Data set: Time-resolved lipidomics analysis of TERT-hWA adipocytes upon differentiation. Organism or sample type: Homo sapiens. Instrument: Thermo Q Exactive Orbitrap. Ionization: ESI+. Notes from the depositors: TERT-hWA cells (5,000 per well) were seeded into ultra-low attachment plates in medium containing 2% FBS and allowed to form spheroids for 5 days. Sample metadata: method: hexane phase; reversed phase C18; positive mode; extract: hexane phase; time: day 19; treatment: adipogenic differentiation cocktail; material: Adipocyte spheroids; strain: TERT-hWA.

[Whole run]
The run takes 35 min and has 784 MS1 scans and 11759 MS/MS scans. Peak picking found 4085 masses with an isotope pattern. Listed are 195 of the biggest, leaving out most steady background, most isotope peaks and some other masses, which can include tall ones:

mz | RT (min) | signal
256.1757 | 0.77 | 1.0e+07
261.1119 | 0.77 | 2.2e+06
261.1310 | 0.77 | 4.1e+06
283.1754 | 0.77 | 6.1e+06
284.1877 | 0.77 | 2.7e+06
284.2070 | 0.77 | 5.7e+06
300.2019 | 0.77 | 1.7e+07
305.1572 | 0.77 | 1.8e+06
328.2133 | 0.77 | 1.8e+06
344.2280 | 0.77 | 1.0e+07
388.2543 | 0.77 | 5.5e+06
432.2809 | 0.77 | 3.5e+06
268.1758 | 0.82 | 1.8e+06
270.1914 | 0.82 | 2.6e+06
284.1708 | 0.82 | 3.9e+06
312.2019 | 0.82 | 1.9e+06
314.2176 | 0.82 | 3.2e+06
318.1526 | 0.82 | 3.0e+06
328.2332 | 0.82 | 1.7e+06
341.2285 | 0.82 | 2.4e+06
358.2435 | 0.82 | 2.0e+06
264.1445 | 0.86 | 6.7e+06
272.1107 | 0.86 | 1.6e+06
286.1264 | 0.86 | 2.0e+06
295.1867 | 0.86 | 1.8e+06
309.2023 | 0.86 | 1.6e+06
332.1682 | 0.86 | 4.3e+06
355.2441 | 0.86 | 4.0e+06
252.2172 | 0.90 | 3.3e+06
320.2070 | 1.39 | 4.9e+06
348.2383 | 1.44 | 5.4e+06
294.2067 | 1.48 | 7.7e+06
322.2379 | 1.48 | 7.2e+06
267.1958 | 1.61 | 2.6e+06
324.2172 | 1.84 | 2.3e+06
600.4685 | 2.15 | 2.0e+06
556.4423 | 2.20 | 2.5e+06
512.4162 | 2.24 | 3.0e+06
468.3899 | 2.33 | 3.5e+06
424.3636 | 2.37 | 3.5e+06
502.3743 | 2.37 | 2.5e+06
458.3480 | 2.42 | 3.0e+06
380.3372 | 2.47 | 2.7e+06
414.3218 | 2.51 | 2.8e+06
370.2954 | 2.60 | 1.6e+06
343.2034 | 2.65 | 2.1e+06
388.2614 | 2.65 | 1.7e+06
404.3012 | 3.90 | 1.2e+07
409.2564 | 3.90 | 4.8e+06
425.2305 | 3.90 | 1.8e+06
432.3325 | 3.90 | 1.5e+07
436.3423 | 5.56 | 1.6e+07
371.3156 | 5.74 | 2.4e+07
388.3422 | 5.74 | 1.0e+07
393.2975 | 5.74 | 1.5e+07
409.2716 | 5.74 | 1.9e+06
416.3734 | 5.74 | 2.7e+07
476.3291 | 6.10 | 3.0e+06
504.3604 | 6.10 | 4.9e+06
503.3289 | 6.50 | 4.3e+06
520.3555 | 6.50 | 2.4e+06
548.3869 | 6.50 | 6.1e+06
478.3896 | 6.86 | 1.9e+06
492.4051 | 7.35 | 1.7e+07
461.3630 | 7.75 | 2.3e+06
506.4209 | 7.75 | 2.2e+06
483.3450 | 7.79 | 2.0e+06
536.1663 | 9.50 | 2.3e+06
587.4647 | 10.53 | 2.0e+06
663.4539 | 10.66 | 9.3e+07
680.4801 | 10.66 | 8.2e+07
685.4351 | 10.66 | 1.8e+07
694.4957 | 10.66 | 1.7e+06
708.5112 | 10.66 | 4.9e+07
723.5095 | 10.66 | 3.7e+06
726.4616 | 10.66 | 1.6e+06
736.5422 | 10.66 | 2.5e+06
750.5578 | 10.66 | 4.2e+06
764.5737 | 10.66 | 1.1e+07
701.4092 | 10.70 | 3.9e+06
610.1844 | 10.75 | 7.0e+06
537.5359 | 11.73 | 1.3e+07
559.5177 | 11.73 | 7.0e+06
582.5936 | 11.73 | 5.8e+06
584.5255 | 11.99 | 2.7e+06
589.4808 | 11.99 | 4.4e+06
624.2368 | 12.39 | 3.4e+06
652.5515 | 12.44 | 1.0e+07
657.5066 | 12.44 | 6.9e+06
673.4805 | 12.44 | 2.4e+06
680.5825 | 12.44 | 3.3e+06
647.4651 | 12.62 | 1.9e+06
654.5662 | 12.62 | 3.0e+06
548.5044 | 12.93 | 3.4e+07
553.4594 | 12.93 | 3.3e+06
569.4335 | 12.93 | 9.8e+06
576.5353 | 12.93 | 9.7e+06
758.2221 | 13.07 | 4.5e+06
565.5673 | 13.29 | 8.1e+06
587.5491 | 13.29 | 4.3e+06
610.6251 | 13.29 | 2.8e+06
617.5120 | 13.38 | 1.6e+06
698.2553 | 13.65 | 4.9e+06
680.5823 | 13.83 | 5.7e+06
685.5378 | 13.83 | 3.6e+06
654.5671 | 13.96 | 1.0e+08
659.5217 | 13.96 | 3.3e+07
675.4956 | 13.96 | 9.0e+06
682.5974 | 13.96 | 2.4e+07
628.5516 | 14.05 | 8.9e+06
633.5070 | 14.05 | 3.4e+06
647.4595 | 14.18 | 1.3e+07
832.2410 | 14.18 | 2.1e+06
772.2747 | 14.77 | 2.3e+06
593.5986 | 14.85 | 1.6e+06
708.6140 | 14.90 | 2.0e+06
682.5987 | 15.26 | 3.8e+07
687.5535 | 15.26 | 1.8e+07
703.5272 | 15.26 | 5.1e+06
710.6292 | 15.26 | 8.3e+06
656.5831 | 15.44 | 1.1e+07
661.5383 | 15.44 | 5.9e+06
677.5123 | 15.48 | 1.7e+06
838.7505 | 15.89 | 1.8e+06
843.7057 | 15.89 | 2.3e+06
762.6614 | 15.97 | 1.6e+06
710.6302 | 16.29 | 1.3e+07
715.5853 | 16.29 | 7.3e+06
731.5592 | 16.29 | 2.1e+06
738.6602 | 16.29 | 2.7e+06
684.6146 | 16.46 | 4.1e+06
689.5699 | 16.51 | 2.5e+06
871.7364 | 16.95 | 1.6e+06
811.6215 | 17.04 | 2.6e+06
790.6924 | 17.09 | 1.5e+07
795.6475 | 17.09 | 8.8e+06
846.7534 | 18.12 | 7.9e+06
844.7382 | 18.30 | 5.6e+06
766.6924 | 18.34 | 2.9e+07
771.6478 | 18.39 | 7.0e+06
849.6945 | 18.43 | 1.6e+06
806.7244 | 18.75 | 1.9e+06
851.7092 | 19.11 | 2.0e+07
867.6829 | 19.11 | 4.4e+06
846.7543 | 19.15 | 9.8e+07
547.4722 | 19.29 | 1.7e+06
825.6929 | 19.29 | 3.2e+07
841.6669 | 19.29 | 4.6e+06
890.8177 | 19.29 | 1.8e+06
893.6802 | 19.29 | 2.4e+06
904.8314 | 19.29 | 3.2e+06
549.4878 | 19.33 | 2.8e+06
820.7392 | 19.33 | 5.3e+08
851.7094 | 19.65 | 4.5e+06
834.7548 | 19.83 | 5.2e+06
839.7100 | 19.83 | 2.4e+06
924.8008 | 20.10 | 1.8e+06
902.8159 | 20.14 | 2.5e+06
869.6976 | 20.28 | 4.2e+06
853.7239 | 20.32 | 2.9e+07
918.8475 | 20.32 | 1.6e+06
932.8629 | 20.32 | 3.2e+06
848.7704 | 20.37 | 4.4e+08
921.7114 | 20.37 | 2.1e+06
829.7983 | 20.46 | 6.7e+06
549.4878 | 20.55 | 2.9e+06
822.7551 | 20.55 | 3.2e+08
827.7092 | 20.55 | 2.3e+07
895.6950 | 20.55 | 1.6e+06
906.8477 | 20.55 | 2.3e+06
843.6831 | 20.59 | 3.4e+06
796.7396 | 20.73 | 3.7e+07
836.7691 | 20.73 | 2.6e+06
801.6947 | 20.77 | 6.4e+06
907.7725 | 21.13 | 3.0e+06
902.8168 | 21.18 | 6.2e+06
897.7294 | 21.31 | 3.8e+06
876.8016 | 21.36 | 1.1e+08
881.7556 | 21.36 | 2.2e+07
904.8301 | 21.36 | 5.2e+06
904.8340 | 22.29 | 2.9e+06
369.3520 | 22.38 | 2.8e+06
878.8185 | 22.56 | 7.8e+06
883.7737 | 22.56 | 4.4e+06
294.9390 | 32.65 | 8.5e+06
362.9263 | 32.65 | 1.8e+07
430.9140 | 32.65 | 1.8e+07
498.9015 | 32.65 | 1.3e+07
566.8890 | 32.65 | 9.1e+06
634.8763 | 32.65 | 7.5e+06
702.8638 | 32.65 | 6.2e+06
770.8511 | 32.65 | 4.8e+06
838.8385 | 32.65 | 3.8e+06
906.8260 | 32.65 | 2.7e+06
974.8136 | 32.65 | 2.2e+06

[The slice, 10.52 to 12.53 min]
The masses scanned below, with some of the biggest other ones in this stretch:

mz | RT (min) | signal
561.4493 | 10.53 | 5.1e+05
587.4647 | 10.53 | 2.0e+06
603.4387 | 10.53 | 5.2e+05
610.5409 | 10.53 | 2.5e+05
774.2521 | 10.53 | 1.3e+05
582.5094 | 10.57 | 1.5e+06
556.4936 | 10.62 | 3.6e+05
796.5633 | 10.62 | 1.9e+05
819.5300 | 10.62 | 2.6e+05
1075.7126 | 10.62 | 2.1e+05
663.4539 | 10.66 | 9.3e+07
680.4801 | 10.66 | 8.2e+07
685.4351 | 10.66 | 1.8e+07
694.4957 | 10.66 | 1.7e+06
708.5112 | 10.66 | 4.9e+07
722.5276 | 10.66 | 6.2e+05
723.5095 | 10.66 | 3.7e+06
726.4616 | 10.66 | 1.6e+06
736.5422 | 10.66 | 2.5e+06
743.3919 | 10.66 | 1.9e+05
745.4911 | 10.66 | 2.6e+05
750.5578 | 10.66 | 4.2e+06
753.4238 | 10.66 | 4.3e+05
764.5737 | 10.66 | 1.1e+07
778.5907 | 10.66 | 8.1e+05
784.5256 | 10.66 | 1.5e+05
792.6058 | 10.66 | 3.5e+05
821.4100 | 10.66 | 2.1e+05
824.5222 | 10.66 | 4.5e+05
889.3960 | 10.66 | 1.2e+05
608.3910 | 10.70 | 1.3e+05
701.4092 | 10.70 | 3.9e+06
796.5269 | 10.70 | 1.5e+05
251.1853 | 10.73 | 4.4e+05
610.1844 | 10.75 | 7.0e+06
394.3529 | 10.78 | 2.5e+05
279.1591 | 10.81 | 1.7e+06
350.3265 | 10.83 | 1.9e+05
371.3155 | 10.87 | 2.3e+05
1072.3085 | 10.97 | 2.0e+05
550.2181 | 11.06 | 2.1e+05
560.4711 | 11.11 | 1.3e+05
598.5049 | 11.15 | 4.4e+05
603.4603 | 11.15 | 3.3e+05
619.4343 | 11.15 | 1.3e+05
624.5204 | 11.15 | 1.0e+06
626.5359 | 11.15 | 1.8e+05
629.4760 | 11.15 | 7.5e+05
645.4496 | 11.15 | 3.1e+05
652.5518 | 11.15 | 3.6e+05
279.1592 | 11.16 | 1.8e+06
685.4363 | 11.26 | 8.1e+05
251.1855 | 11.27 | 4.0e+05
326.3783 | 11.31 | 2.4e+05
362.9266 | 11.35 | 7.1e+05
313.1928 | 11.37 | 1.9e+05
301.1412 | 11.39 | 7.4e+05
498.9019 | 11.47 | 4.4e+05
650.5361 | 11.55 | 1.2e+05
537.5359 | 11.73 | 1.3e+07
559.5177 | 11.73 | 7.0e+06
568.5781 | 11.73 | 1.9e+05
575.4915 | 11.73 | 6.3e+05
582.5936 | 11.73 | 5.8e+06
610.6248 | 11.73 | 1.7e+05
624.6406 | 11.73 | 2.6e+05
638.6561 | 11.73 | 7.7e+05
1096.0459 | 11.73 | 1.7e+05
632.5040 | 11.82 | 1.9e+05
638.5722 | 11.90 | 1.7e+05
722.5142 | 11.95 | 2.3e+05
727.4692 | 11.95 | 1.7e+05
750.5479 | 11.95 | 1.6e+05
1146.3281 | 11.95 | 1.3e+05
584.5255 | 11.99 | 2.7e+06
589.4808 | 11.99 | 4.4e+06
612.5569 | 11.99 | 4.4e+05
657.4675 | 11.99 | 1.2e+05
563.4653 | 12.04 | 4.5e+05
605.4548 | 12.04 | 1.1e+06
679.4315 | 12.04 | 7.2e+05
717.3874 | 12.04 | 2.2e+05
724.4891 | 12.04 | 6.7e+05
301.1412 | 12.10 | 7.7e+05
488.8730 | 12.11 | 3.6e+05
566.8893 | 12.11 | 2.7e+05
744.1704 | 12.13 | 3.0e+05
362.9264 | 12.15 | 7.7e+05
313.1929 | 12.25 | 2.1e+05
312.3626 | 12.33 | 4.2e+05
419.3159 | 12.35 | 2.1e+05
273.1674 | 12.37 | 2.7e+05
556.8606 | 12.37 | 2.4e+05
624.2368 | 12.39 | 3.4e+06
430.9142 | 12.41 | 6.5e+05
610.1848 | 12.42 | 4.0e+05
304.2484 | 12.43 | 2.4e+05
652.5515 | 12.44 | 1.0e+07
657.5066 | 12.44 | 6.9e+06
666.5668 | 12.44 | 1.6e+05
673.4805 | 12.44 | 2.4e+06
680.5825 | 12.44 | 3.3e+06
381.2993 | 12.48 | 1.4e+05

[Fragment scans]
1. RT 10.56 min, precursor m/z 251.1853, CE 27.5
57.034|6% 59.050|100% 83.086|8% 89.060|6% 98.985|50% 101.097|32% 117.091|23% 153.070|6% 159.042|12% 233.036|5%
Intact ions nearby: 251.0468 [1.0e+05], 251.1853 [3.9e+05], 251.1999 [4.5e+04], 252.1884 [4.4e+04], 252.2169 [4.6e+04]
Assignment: Ion C12H27O5+, likely [M+H]+ of C12H26O5; structure open.
Structure candidates for C12H26O5 [M+H]+, most likely first: Tetrapropylene glycol, CC(O)COC(C)COC(C)COC(C)CO (0.31) | 1-[2-[2-(2-hydroxypropoxy)propoxy]propoxy]propan-2-ol, CC(O)COCC(C)OCC(C)OCC(C)O (0.06) | 3-[3-[3-(3-hydroxypropoxy)propoxy]propoxy]propan-1-ol, OCCCOCCCOCCCOCCCO (0.05) | CC(O)COC(C)COCC(C)OCC(C)O (0.03) | something else (0.55)
Peaks: m/z 57.034 C3H5O+ | m/z 59.050 C3H7O+ | m/z 83.086 C6H11+ | m/z 89.060 C4H9O2+ | m/z 101.097 C6H13O+ | m/z 117.091 C6H13O2+

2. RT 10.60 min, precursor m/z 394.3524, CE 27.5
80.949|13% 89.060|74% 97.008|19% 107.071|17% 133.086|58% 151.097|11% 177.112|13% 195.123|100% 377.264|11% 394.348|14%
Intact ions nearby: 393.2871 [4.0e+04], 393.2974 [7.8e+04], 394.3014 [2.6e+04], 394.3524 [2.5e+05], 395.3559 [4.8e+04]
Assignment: Ion C21H48NO5+, likely [M+NH4]+ of C21H44O5; structure open.
Structure candidates for C21H44O5 [M+NH4]+, most likely first: 2-[2-[2-(2-tridecoxyethoxy)ethoxy]ethoxy]ethanol, CCCCCCCCCCCCCOCCOCCOCCOCCO (0.13) | 2-[2-[2-(2-tridecan-7-yloxyethoxy)ethoxy]ethoxy]ethanol, CCCCCCC(CCCCCC)OCCOCCOCCOCCO (0.06) | CCCCCCCCCCCC(C)OCCOCCOCCOCCO (in silico) (0.04) | something else (0.77)
Peaks: m/z 107.071 C4H11O3+ | m/z 151.097 C6H15O4+ | m/z 195.123 C8H19O5+

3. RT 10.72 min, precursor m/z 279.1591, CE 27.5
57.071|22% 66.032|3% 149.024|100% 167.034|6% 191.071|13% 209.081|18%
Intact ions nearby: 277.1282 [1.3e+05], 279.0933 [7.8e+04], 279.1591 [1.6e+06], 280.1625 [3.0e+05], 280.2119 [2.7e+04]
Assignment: Ion C16H23O4+, likely [M+H]+ of C16H22O4; structure open. Class: Benzene and substituted derivatives.
Structure candidates for C16H22O4 [M+H]+, most likely first: 2-O-pentan-2-yl 1-O-propyl benzene-1,2-dicarboxylate, CCCOC(=O)c1ccccc1C(=O)OC(C)CCC (0.06) | Dibutyl phthalate, CCCCOC(=O)c1ccccc1C(=O)OCCCC (0.04) | Diisobutyl phthalate, CC(C)COC(=O)c1ccccc1C(=O)OCC(C)C (0.03) | something else (0.87)
Peaks: m/z 57.071 C4H9+ | m/z 149.024 C8H5O3+ | m/z 167.034 C8H7O4+ | m/z 191.071 C11H11O3+ loss of C5H12O | m/z 209.081 C11H13O4+ loss of C5H10

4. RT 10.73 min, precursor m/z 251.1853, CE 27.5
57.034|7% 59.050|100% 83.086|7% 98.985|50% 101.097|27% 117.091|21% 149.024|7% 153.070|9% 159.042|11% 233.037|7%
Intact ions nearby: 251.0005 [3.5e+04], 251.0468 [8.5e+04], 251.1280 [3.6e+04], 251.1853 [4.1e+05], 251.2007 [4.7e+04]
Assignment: Ion C12H27O5+, likely [M+H]+ of C12H26O5; structure open. Class: Organooxygen compounds.
Structure candidates for C12H26O5 [M+H]+, most likely first: Tetrapropylene glycol, CC(O)COC(C)COC(C)COC(C)CO (0.31) | 1-[2-[2-(2-hydroxypropoxy)propoxy]propoxy]propan-2-ol, CC(O)COCC(C)OCC(C)OCC(C)O (0.06) | 3-[3-[3-(3-hydroxypropoxy)propoxy]propoxy]propan-1-ol, OCCCOCCCOCCCOCCCO (0.05) | CC(O)COC(C)COCC(C)OCC(C)O (0.03) | something else (0.55)
Peaks: m/z 57.034 C3H5O+ | m/z 59.050 C3H7O+ | m/z 83.086 C6H11+ | m/z 101.097 C6H13O+ | m/z 117.091 C6H13O2+

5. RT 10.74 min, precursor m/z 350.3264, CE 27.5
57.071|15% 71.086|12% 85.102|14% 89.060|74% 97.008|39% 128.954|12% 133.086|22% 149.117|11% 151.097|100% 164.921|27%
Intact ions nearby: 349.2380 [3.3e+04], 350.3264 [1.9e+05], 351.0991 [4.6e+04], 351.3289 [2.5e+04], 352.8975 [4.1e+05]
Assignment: Ion C19H44NO4+, likely [M+NH4]+ of C19H40O4; structure open.
Structure candidates for C19H40O4 [M+NH4]+, most likely first: 2-[2-(2-tridecoxyethoxy)ethoxy]ethanol, CCCCCCCCCCCCCOCCOCCOCCO (0.49) | 2-[2-(2-tridecan-2-yloxyethoxy)ethoxy]ethanol, CCCCCCCCCCCC(C)OCCOCCOCCO (0.05) | something else (0.46)
Peaks: m/z 57.071 C4H9+ | m/z 71.086 C5H11+ | m/z 85.102 C6H13+ | m/z 149.117 C7H17O3+ | m/z 151.097 C6H15O4+

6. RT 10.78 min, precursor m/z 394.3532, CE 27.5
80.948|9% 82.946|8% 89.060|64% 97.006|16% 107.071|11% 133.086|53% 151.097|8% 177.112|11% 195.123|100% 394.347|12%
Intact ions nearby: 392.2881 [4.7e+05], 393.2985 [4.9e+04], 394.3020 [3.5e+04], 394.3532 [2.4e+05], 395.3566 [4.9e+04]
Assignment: Ion C21H48NO5+, likely [M+NH4]+ of C21H44O5; structure open. Class: Organooxygen compounds.
Structure candidates for C21H44O5 [M+NH4]+, most likely first: 2-[2-[2-(2-tridecoxyethoxy)ethoxy]ethoxy]ethanol, CCCCCCCCCCCCCOCCOCCOCCOCCO (0.13) | 2-[2-[2-(2-tridecan-7-yloxyethoxy)ethoxy]ethoxy]ethanol, CCCCCCC(CCCCCC)OCCOCCOCCOCCO (0.06) | CCCCCCCCCCCC(C)OCCOCCOCCOCCO (in silico) (0.04) | something else (0.77)
Peaks: m/z 107.071 C4H11O3+ | m/z 151.097 C6H15O4+ | m/z 195.123 C8H19O5+

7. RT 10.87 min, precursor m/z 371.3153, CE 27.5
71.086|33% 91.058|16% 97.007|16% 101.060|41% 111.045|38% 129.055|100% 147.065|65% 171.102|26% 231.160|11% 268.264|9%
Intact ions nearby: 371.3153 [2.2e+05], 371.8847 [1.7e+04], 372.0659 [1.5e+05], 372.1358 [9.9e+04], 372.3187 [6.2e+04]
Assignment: Level 3: C22H42O4 | [M+H]+ | Di(2-ethylhexyl) adipate or isomer | C(CCC)C(CC)COC(=O)CCCCC(=O)OCC(CC)CCCC.
Peaks: m/z 71.086 C5H11+ | m/z 101.060 C5H9O2+ | m/z 111.045 C6H7O2+ | m/z 129.055 C6H9O3+ | m/z 147.065 C6H11O4+

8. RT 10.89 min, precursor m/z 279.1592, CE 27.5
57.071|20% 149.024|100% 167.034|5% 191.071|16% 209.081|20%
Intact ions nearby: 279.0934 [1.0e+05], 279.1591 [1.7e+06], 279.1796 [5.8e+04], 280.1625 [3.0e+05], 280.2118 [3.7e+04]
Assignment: Ion C16H23O4+, likely [M+H]+ of C16H22O4; structure open. Class: Benzene and substituted derivatives.
Structure candidates for C16H22O4 [M+H]+, most likely first: 2-O-pentan-2-yl 1-O-propyl benzene-1,2-dicarboxylate, CCCOC(=O)c1ccccc1C(=O)OC(C)CCC (0.06) | Dibutyl phthalate, CCCCOC(=O)c1ccccc1C(=O)OCCCC (0.04) | Diisobutyl phthalate, CC(C)COC(=O)c1ccccc1C(=O)OCC(C)C (0.03) | something else (0.87)
Peaks: m/z 57.071 C4H9+ | m/z 149.024 C8H5O3+ | m/z 167.034 C8H7O4+ | m/z 191.071 C11H11O3+ loss of C5H12O | m/z 209.081 C11H13O4+ loss of C5H10

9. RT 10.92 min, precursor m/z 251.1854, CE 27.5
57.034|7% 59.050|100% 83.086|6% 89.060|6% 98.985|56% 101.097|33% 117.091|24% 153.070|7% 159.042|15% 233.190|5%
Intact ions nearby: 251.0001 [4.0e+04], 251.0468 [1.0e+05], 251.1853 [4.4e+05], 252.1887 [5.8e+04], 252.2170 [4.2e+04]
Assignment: Ion C12H27O5+, likely [M+H]+ of C12H26O5; structure open.
Structure candidates for C12H26O5 [M+H]+, most likely first: Tetrapropylene glycol, CC(O)COC(C)COC(C)COC(C)CO (0.31) | 1-[2-[2-(2-hydroxypropoxy)propoxy]propoxy]propan-2-ol, CC(O)COCC(C)OCC(C)OCC(C)O (0.06) | 3-[3-[3-(3-hydroxypropoxy)propoxy]propoxy]propan-1-ol, OCCCOCCCOCCCOCCCO (0.05) | CC(O)COC(C)COCC(C)OCC(C)O (0.03) | something else (0.55)
Peaks: m/z 57.034 C3H5O+ | m/z 59.050 C3H7O+ | m/z 83.086 C6H11+ | m/z 89.060 C4H9O2+ | m/z 101.097 C6H13O+ | m/z 117.091 C6H13O2+

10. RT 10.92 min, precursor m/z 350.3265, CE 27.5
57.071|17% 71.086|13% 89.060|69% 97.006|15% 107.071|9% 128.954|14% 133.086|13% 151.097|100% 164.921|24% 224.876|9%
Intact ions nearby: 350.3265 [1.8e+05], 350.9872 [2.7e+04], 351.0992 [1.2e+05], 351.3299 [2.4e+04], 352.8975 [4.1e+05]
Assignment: Ion C19H44NO4+, likely [M+NH4]+ of C19H40O4; structure open. Class: Organooxygen compounds.
Structure candidates for C19H40O4 [M+NH4]+, most likely first: 2-[2-(2-tridecoxyethoxy)ethoxy]ethanol, CCCCCCCCCCCCCOCCOCCOCCO (0.49) | 2-[2-(2-tridecan-2-yloxyethoxy)ethoxy]ethanol, CCCCCCCCCCCC(C)OCCOCCOCCO (0.05) | something else (0.46)
Peaks: m/z 57.071 C4H9+ | m/z 71.086 C5H11+ | m/z 107.071 C4H11O3+ | m/z 151.097 C6H15O4+

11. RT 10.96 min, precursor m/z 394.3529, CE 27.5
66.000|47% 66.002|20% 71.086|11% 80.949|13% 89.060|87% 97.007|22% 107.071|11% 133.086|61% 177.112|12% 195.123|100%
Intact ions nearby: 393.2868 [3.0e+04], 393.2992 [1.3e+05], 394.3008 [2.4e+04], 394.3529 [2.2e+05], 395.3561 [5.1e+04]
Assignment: Ion C21H48NO5+, likely [M+NH4]+ of C21H44O5; structure open. Class: Organooxygen compounds.
Structure candidates for C21H44O5 [M+NH4]+, most likely first: 2-[2-[2-(2-tridecoxyethoxy)ethoxy]ethoxy]ethanol, CCCCCCCCCCCCCOCCOCCOCCOCCO (0.13) | 2-[2-[2-(2-tridecan-7-yloxyethoxy)ethoxy]ethoxy]ethanol, CCCCCCC(CCCCCC)OCCOCCOCCOCCO (0.06) | CCCCCCCCCCCC(C)OCCOCCOCCOCCO (in silico) (0.04) | something else (0.77)
Peaks: m/z 71.086 C5H11+ | m/z 107.071 C4H11O3+ | m/z 195.123 C8H19O5+

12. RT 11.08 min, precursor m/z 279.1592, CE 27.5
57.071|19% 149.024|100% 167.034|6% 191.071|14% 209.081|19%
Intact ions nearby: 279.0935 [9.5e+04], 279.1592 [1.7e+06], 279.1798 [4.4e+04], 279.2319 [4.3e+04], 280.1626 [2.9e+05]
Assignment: Ion C16H23O4+, likely [M+H]+ of C16H22O4; structure open. Class: Benzene and substituted derivatives.
Structure candidates for C16H22O4 [M+H]+, most likely first: 2-O-pentan-2-yl 1-O-propyl benzene-1,2-dicarboxylate, CCCOC(=O)c1ccccc1C(=O)OC(C)CCC (0.06) | Dibutyl phthalate, CCCCOC(=O)c1ccccc1C(=O)OCCCC (0.04) | Diisobutyl phthalate, CC(C)COC(=O)c1ccccc1C(=O)OCC(C)C (0.03) | something else (0.87)
Peaks: m/z 57.071 C4H9+ | m/z 149.024 C8H5O3+ | m/z 167.034 C8H7O4+ | m/z 191.071 C11H11O3+ loss of C5H12O | m/z 209.081 C11H13O4+ loss of C5H10

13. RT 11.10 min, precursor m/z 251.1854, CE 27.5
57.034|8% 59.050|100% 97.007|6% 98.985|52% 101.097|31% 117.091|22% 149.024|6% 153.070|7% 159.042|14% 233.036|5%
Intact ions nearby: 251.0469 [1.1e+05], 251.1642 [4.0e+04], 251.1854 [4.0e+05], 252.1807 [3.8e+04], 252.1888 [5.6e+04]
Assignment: Ion C12H27O5+, likely [M+H]+ of C12H26O5; structure open.
Structure candidates for C12H26O5 [M+H]+, most likely first: Tetrapropylene glycol, CC(O)COC(C)COC(C)COC(C)CO (0.31) | 1-[2-[2-(2-hydroxypropoxy)propoxy]propoxy]propan-2-ol, CC(O)COCC(C)OCC(C)OCC(C)O (0.06) | 3-[3-[3-(3-hydroxypropoxy)propoxy]propoxy]propan-1-ol, OCCCOCCCOCCCOCCCO (0.05) | CC(O)COC(C)COCC(C)OCC(C)O (0.03) | something else (0.55)
Peaks: m/z 57.034 C3H5O+ | m/z 59.050 C3H7O+ | m/z 101.097 C6H13O+ | m/z 117.091 C6H13O2+

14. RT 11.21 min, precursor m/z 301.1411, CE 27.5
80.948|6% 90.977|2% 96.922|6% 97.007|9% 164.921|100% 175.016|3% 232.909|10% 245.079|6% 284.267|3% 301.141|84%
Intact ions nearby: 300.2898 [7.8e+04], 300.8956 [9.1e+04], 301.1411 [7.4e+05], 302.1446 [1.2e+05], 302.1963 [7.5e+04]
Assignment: Composition C16H22NaO4+; not identified further. Another ion of the same compound would help confirm this. Some main peaks are unassigned, so the spectrum may be mixed.

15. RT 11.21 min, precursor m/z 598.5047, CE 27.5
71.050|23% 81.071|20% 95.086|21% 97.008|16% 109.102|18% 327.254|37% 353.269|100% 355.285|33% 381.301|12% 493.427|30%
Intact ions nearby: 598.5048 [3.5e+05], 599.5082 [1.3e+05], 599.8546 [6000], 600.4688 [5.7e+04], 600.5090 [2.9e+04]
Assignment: Ion formula probably C35H68NO6+.
Peaks: m/z 71.050 C4H7O+ | m/z 81.071 C6H9+ | m/z 95.086 C7H11+ | m/z 109.102 C8H13+ | m/z 327.254 C19H35O4+ | m/z 353.269 C21H37O4+ | m/z 355.285 C21H39O4+ | m/z 381.301 C23H41O4+ | m/z 493.427 C31H57O4+

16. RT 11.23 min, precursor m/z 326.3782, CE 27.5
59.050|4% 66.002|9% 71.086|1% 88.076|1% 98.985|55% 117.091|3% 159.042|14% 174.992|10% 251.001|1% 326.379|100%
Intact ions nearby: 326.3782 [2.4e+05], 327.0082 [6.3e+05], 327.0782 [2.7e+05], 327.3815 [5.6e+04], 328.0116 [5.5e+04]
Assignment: Ion formula probably C22H48N+. This spectrum alone may not be enough to confirm it.

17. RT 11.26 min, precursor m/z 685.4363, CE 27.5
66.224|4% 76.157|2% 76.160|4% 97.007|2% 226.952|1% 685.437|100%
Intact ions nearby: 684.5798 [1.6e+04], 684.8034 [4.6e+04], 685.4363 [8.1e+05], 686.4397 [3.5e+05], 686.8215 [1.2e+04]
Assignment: Composition C42H63NaO4P+; not identified further. Another ion of the same compound would help confirm this.

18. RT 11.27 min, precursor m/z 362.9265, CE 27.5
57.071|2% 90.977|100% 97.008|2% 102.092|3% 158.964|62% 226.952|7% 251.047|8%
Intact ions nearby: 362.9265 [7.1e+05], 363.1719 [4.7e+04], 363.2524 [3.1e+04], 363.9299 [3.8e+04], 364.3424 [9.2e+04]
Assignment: Likely salt cluster ion.

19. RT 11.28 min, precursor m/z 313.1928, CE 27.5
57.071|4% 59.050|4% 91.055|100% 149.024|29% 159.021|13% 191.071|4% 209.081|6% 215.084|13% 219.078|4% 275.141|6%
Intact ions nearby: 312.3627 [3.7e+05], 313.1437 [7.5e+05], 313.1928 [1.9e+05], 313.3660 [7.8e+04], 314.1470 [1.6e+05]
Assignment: By mass alone: 91.055 C7H7+. Tentative formulas, best first: C17H30O3P+, score 0.34. The spectrum may be mixed.

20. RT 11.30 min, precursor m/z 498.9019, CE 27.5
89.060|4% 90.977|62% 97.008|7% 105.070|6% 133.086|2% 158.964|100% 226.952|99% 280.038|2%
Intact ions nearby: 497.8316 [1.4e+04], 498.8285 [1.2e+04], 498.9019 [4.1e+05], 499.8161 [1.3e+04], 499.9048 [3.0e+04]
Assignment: Likely salt cluster ion.

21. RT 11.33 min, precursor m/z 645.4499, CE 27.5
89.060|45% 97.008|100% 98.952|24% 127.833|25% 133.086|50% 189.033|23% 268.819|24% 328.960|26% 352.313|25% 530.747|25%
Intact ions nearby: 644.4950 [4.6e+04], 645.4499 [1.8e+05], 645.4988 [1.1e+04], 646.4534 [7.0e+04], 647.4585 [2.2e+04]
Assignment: Composition C37H66KO6+; not identified further. Another ion of the same compound would help confirm this. Some main peaks are unassigned, so the spectrum may be mixed.

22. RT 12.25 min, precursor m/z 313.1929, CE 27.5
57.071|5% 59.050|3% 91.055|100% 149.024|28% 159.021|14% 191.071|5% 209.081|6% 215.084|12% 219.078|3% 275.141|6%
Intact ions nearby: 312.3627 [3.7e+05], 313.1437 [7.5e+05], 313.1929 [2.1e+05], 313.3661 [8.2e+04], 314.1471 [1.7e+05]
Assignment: By mass alone: 91.055 C7H7+. Tentative formulas, best first: C17H30O3P+, score 0.38. The spectrum may be mixed.

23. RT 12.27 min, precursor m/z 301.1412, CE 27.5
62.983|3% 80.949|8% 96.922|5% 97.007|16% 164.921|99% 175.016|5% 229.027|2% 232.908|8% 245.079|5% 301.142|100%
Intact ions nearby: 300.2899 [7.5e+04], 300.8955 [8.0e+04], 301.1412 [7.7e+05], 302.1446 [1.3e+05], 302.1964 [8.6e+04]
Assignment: Composition C16H22NaO4+; not identified further. Another ion of the same compound would help confirm this.

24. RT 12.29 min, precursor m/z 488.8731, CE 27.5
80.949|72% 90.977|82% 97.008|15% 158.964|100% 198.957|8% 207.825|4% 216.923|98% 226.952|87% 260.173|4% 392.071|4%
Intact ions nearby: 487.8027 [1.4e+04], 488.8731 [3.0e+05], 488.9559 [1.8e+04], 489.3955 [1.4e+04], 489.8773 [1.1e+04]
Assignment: Likely inorganic or metal-containing ion.

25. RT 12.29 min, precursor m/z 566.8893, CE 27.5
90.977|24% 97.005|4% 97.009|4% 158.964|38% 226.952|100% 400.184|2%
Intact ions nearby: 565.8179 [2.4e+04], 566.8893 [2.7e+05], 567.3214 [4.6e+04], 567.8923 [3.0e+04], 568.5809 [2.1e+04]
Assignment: Likely salt cluster ion.

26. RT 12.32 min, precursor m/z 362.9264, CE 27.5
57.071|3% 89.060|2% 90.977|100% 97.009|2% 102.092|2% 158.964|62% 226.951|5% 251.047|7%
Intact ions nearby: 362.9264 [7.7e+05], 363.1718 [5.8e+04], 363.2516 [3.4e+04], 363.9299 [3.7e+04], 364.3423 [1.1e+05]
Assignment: Likely salt cluster ion.

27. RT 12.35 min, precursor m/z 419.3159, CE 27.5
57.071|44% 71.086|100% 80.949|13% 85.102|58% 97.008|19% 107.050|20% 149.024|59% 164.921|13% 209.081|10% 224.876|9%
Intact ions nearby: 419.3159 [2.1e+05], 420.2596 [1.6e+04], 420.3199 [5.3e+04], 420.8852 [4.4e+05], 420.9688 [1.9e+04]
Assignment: Tentative formulas, best first: C26H43O4+, score 0.86. The first would be C26H42O4 as [M+H]+. Under C26H43O4+: fragments: 209.081 C11H13O4+, 149.024 C8H5O3+, 107.050 C7H7O+, 85.102 C6H13+, 71.086 C5H11+, 57.071 C4H9+. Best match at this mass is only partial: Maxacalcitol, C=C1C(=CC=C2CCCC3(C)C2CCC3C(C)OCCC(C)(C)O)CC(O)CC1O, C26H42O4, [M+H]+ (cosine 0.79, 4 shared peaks).

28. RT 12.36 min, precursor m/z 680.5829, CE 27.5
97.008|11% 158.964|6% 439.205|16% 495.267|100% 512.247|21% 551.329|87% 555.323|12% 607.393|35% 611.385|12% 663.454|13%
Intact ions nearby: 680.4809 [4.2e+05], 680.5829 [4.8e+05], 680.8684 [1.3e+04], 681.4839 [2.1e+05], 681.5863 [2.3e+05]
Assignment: Ion formula probably C41H78NO6+. Some main peaks are unassigned, so the spectrum may be mixed.

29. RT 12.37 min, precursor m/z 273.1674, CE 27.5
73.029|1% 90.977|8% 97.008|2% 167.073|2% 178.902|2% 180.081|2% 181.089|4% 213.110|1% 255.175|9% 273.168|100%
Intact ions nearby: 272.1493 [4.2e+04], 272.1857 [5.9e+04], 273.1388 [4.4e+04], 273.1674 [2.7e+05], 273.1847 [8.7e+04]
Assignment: Composition C12H26NaO5+; not identified further. Another ion of the same compound would help confirm this.

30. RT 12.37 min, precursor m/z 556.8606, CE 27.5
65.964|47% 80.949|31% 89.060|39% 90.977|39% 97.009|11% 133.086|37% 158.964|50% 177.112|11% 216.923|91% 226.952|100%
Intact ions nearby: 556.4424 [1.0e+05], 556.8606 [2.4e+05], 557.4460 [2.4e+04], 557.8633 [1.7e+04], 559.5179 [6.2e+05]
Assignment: Likely inorganic or metal-containing ion.

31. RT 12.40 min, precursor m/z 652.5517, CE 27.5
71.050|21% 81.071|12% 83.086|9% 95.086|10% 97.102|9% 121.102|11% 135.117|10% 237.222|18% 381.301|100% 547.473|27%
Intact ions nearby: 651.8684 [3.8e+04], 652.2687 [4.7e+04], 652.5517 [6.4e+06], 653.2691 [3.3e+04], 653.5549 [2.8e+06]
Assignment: Ion formula probably C39H74NO6+.
Peaks: m/z 71.050 C4H7O+ | m/z 81.071 C6H9+ | m/z 83.086 C6H11+ | m/z 95.086 C7H11+ | m/z 97.102 C7H13+ | m/z 121.102 C9H13+ | m/z 135.117 C10H15+ | m/z 237.222 C16H29O+ | m/z 381.301 C23H41O4+ | m/z 547.473 C35H63O4+

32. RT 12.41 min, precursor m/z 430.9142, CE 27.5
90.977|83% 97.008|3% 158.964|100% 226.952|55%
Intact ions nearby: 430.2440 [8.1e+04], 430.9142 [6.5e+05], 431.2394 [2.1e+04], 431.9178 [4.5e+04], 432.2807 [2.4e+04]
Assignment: Likely salt cluster ion.

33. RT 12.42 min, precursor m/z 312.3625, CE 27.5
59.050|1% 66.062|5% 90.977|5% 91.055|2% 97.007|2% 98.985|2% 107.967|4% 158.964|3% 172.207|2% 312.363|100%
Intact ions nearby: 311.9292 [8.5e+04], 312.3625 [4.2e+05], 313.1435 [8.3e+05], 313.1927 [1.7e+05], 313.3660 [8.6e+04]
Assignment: Ion formula probably C21H46N+. This spectrum alone may not be enough to confirm it.

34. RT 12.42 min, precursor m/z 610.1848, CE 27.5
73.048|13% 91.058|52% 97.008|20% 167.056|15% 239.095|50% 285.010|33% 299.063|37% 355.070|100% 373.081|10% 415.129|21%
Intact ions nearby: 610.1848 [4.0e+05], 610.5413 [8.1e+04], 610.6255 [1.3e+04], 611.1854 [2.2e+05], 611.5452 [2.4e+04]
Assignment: Likely siloxane background ion.

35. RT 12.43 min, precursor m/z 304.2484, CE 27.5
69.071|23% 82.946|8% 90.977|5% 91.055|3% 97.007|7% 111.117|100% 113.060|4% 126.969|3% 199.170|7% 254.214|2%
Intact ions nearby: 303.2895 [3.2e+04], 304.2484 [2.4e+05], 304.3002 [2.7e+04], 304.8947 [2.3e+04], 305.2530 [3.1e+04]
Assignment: [M+NH4]+ of C16H30O4, probably 2,2,4-Trimethyl-1,3-pentadienol diisobutyrate, CC(C)C(=O)OCC(C)(C)C(OC(=O)C(C)C)C(C)C. Class: Carboxylic acids and derivatives.
Structure candidates for C16H30O4 [M+NH4]+, most likely first: 2,2,4-Trimethyl-1,3-pentadienol diisobutyrate, CC(C)C(=O)OCC(C)(C)C(OC(=O)C(C)C)C(C)C (0.87) | (3-butanoyloxy-2,2,4-trimethylpentyl) butanoate, CCCC(=O)OCC(C)(C)C(OC(=O)CCC)C(C)C (0.04) | something else (0.09)
Peaks: m/z 69.071 C5H9+ | m/z 111.117 C8H15+ | m/z 199.170 C12H23O2+

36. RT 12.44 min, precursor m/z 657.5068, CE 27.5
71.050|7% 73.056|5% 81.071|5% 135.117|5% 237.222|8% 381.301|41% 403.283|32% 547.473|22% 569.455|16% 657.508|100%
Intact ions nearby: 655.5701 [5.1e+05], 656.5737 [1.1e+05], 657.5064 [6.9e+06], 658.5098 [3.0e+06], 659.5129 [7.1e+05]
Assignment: Comes out with scan 31, and together they fit one molecule, C39H70O6, as [M+NH4]+ there and [M+Na]+ here. The ion is then C39H70NaO6+.
Peaks: m/z 71.050 C4H7O+ | m/z 81.071 C6H9+ | m/z 135.117 C10H15+ | m/z 237.222 C16H29O+ | m/z 381.301 C23H41O4+ | m/z 403.283 C23H40NaO4+ | m/z 569.455 C35H62NaO4+ loss of C4H8O2 | m/z 657.508 C39H70NaO6+ precursor

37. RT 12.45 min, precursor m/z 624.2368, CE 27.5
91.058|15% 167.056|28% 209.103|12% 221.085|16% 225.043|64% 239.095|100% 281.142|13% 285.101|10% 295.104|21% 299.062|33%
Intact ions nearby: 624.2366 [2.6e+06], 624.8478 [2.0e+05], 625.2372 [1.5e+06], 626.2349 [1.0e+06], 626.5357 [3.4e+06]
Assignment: Likely siloxane background ion.

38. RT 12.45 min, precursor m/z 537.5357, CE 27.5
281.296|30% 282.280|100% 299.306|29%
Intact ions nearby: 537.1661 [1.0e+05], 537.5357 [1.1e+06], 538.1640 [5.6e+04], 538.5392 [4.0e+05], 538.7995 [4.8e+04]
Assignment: Likely N-[2-(hexadecanoylamino)ethyl]hexadecanamide, CCCCCCCCCCCCCCCC(=O)NCCNC(=O)CCCCCCCCCCCCCCC or a close isomer (C34H68N2O2, [M+H]+). Class: Fatty Acyls.
Peaks: m/z 281.296 C18H37N2+ | m/z 282.280 C18H36NO+ | m/z 299.306 C18H39N2O+

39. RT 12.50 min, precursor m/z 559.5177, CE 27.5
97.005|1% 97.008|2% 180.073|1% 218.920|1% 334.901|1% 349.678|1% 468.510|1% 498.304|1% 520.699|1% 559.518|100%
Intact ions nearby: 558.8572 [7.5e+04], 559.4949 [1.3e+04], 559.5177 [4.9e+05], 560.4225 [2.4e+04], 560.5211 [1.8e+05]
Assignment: Appears at about the same time as scan 38, and the two masses fit one molecule, C34H68N2O2, as [M+H]+ there and [M+Na]+ here. That would make the ion C34H68N2NaO2+.

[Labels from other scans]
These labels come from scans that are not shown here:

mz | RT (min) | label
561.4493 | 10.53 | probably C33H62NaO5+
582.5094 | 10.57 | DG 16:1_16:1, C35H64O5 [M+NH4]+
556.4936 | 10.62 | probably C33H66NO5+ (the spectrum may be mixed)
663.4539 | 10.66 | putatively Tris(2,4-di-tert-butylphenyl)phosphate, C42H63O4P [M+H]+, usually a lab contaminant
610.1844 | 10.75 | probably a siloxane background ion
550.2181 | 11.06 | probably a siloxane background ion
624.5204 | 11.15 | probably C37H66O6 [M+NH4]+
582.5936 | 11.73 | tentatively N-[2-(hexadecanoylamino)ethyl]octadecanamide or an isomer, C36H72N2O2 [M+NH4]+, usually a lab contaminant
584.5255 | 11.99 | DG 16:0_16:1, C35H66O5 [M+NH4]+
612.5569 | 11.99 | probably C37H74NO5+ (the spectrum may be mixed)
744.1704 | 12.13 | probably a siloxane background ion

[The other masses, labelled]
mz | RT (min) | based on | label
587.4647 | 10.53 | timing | probably [M+Na]+ of the molecule that gives 582.5094 (DG 16:1_16:1)
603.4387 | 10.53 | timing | probably [M+K]+ of the molecule that gives 582.5094 (DG 16:1_16:1)
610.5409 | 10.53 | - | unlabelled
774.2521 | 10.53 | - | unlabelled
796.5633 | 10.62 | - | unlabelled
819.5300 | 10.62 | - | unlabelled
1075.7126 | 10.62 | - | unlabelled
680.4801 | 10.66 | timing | probably [M+NH4]+ of the molecule that gives 663.4539 (putatively Tris(2,4-di-tert-butylphenyl)phosphate), usually a lab contaminant
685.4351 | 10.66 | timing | probably [M+Na]+ of the molecule that gives 663.4539 (putatively Tris(2,4-di-tert-butylphenyl)phosphate), usually a lab contaminant
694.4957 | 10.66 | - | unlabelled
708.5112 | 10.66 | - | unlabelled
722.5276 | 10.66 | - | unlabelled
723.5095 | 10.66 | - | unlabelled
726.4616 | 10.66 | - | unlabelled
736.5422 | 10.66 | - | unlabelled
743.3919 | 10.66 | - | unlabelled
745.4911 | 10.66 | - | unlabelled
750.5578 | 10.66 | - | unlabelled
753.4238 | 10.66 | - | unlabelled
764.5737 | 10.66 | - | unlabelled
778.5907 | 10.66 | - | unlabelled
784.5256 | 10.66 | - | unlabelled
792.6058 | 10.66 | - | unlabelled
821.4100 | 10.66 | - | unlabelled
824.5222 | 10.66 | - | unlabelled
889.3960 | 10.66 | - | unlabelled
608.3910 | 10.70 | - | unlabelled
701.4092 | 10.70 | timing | probably [M+K]+ of the molecule that gives 663.4539 (putatively Tris(2,4-di-tert-butylphenyl)phosphate), usually a lab contaminant
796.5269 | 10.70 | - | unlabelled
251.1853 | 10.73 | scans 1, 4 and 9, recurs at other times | probably C12H26O5 [M+H]+ (perhaps background, or a peak's tail)
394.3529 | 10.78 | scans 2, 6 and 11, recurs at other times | probably C21H44O5 [M+NH4]+ (perhaps background, or a peak's tail)
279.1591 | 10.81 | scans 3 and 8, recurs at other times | probably C16H22O4 [M+H]+ (perhaps background, or a peak's tail)
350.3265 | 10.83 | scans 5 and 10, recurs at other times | probably C19H40O4 [M+NH4]+ (perhaps background, or a peak's tail)
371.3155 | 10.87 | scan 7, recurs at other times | tentatively Di(2-ethylhexyl) adipate or an isomer, C22H42O4 [M+H]+, usually a lab contaminant (perhaps background, or a peak's tail)
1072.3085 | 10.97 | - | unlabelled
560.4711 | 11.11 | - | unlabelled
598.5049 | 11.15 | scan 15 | tentatively C35H68NO6+, which with 603.4603 and 619.4343 fits [M+NH4]+ of C35H64O6
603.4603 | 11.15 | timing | probably [M+Na]+ of the molecule that gives 598.5049 (tentatively C35H64O6)
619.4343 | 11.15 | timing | probably [M+K]+ of the molecule that gives 598.5049 (tentatively C35H64O6)
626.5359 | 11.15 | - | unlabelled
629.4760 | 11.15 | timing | probably [M+Na]+ of the molecule that gives 624.5204 (C37H66O6)
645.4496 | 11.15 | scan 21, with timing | probably [M+K]+ of the molecule that gives 624.5204 (C37H66O6)
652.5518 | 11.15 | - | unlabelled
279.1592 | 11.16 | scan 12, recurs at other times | probably C16H22O4 [M+H]+ (perhaps background, or a peak's tail)
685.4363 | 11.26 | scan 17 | probably C42H63NaO4P+
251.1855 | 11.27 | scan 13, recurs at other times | probably C12H26O5 [M+H]+ (perhaps background, or a peak's tail)
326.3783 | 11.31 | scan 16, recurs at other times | tentatively C22H48N+ (perhaps background, or a peak's tail)
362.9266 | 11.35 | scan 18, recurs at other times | probably a salt cluster ion (perhaps background, or a peak's tail)
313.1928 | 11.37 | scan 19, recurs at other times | unlabelled (perhaps background, or a peak's tail)
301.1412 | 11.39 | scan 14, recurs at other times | probably C16H22NaO4+ (the spectrum may be mixed) (perhaps background, or a peak's tail)
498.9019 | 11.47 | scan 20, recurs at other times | probably a salt cluster ion (perhaps background, or a peak's tail)
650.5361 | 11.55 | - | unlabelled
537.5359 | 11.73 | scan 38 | likely N-[2-(hexadecanoylamino)ethyl]hexadecanamide or an isomer, C34H68N2O2 [M+H]+, usually a lab contaminant
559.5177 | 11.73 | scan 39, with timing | probably [M+Na]+ of the molecule that gives 537.5359 (likely N-[2-(hexadecanoylamino)ethyl]hexadecanamide or an isomer), usually a lab contaminant
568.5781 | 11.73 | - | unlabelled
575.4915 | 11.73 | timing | probably [M+K]+ of the molecule that gives 537.5359 (likely N-[2-(hexadecanoylamino)ethyl]hexadecanamide or an isomer), usually a lab contaminant
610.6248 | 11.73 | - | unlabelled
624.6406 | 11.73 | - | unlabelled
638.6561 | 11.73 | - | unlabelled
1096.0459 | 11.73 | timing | probably [2M+Na]+ of the molecule that gives 537.5359 (likely N-[2-(hexadecanoylamino)ethyl]hexadecanamide or an isomer), usually a lab contaminant
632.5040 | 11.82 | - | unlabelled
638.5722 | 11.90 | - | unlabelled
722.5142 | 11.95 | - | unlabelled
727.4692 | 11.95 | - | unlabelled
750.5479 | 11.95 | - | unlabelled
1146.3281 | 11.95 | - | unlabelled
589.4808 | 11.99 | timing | probably [M+Na]+ of the molecule that gives 584.5255 (DG 16:0_16:1)
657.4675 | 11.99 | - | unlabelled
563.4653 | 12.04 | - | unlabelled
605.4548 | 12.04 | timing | probably [M+K]+ of the molecule that gives 584.5255 (DG 16:0_16:1)
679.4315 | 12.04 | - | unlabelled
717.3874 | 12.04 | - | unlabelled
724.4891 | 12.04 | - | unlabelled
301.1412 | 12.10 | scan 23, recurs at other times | probably C16H22NaO4+ (perhaps background, or a peak's tail)
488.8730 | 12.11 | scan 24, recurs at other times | probably an inorganic or metal-containing ion (perhaps background, or a peak's tail)
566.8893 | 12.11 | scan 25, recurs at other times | probably a salt cluster ion (perhaps background, or a peak's tail)
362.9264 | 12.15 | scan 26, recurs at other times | probably a salt cluster ion (perhaps background, or a peak's tail)
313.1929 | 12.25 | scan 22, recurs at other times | unlabelled (perhaps background, or a peak's tail)
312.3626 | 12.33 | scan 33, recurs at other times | tentatively C21H46N+ (perhaps background, or a peak's tail)
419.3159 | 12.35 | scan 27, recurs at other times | unlabelled (perhaps background, or a peak's tail)
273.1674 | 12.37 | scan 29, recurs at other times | probably C12H26NaO5+ (perhaps background, or a peak's tail)
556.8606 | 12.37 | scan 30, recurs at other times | probably an inorganic or metal-containing ion (perhaps background, or a peak's tail)
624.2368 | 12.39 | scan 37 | probably a siloxane background ion
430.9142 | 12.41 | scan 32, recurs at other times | probably a salt cluster ion (perhaps background, or a peak's tail)
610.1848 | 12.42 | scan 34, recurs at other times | probably a siloxane background ion (perhaps background, or a peak's tail)
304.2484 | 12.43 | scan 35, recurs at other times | likely 2,2,4-Trimethyl-1,3-pentadienol diisobutyrate, C16H30O4 [M+NH4]+, usually a lab contaminant (perhaps background, or a peak's tail)
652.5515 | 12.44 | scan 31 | tentatively C39H74NO6+, which with 657.5066, 673.4805 and 381.2993 fits [M+NH4]+ of C39H70O6
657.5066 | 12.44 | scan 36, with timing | probably [M+Na]+ of the molecule that gives 652.5515 (tentatively C39H70O6)
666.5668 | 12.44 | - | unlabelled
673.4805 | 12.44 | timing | probably [M+K]+ of the molecule that gives 652.5515 (tentatively C39H70O6)
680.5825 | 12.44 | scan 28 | tentatively C41H78NO6+ (the spectrum may be mixed)
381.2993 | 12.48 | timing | probably an in-source fragment of the molecule that gives 652.5515 (tentatively C39H70O6)

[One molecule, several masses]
- At 10.57 min, 3 masses probably come from one molecule, DG 16:1_16:1 (C35H64O5): 582.5094 [M+NH4]+, 587.4647 [M+Na]+ and 603.4387 [M+K]+.
- At 10.66 min, 4 masses probably come from one molecule, putatively Tris(2,4-di-tert-butylphenyl)phosphate (C42H63O4P), usually a lab contaminant: 663.4539 [M+H]+, 685.4351 [M+Na]+, 680.4801 [M+NH4]+ and 701.4092 [M+K]+.
- At 11.15 min, 3 masses probably come from one molecule, C37H66O6: 624.5204 [M+NH4]+, 629.4760 [M+Na]+ and 645.4496 [M+K]+.
- At 11.15 min, 3 masses probably come from one molecule, C35H64O6: 598.5049 [M+NH4]+, 603.4603 [M+Na]+ and 619.4343 [M+K]+.
- At 11.73 min, 4 masses probably come from one molecule, likely N-[2-(hexadecanoylamino)ethyl]hexadecanamide or an isomer (C34H68N2O2), usually a lab contaminant: 537.5359 [M+H]+, 559.5177 [M+Na]+, 575.4915 [M+K]+ and 1096.0459 [2M+Na]+.
- At 11.99 min, 3 masses probably come from one molecule, DG 16:0_16:1 (C35H66O5): 584.5255 [M+NH4]+, 589.4808 [M+Na]+ and 605.4548 [M+K]+.
- At 12.44 min, 4 masses probably come from one molecule, C39H70O6: 652.5515 [M+NH4]+, 657.5066 [M+Na]+, 673.4805 [M+K]+ and 381.2993 fragment.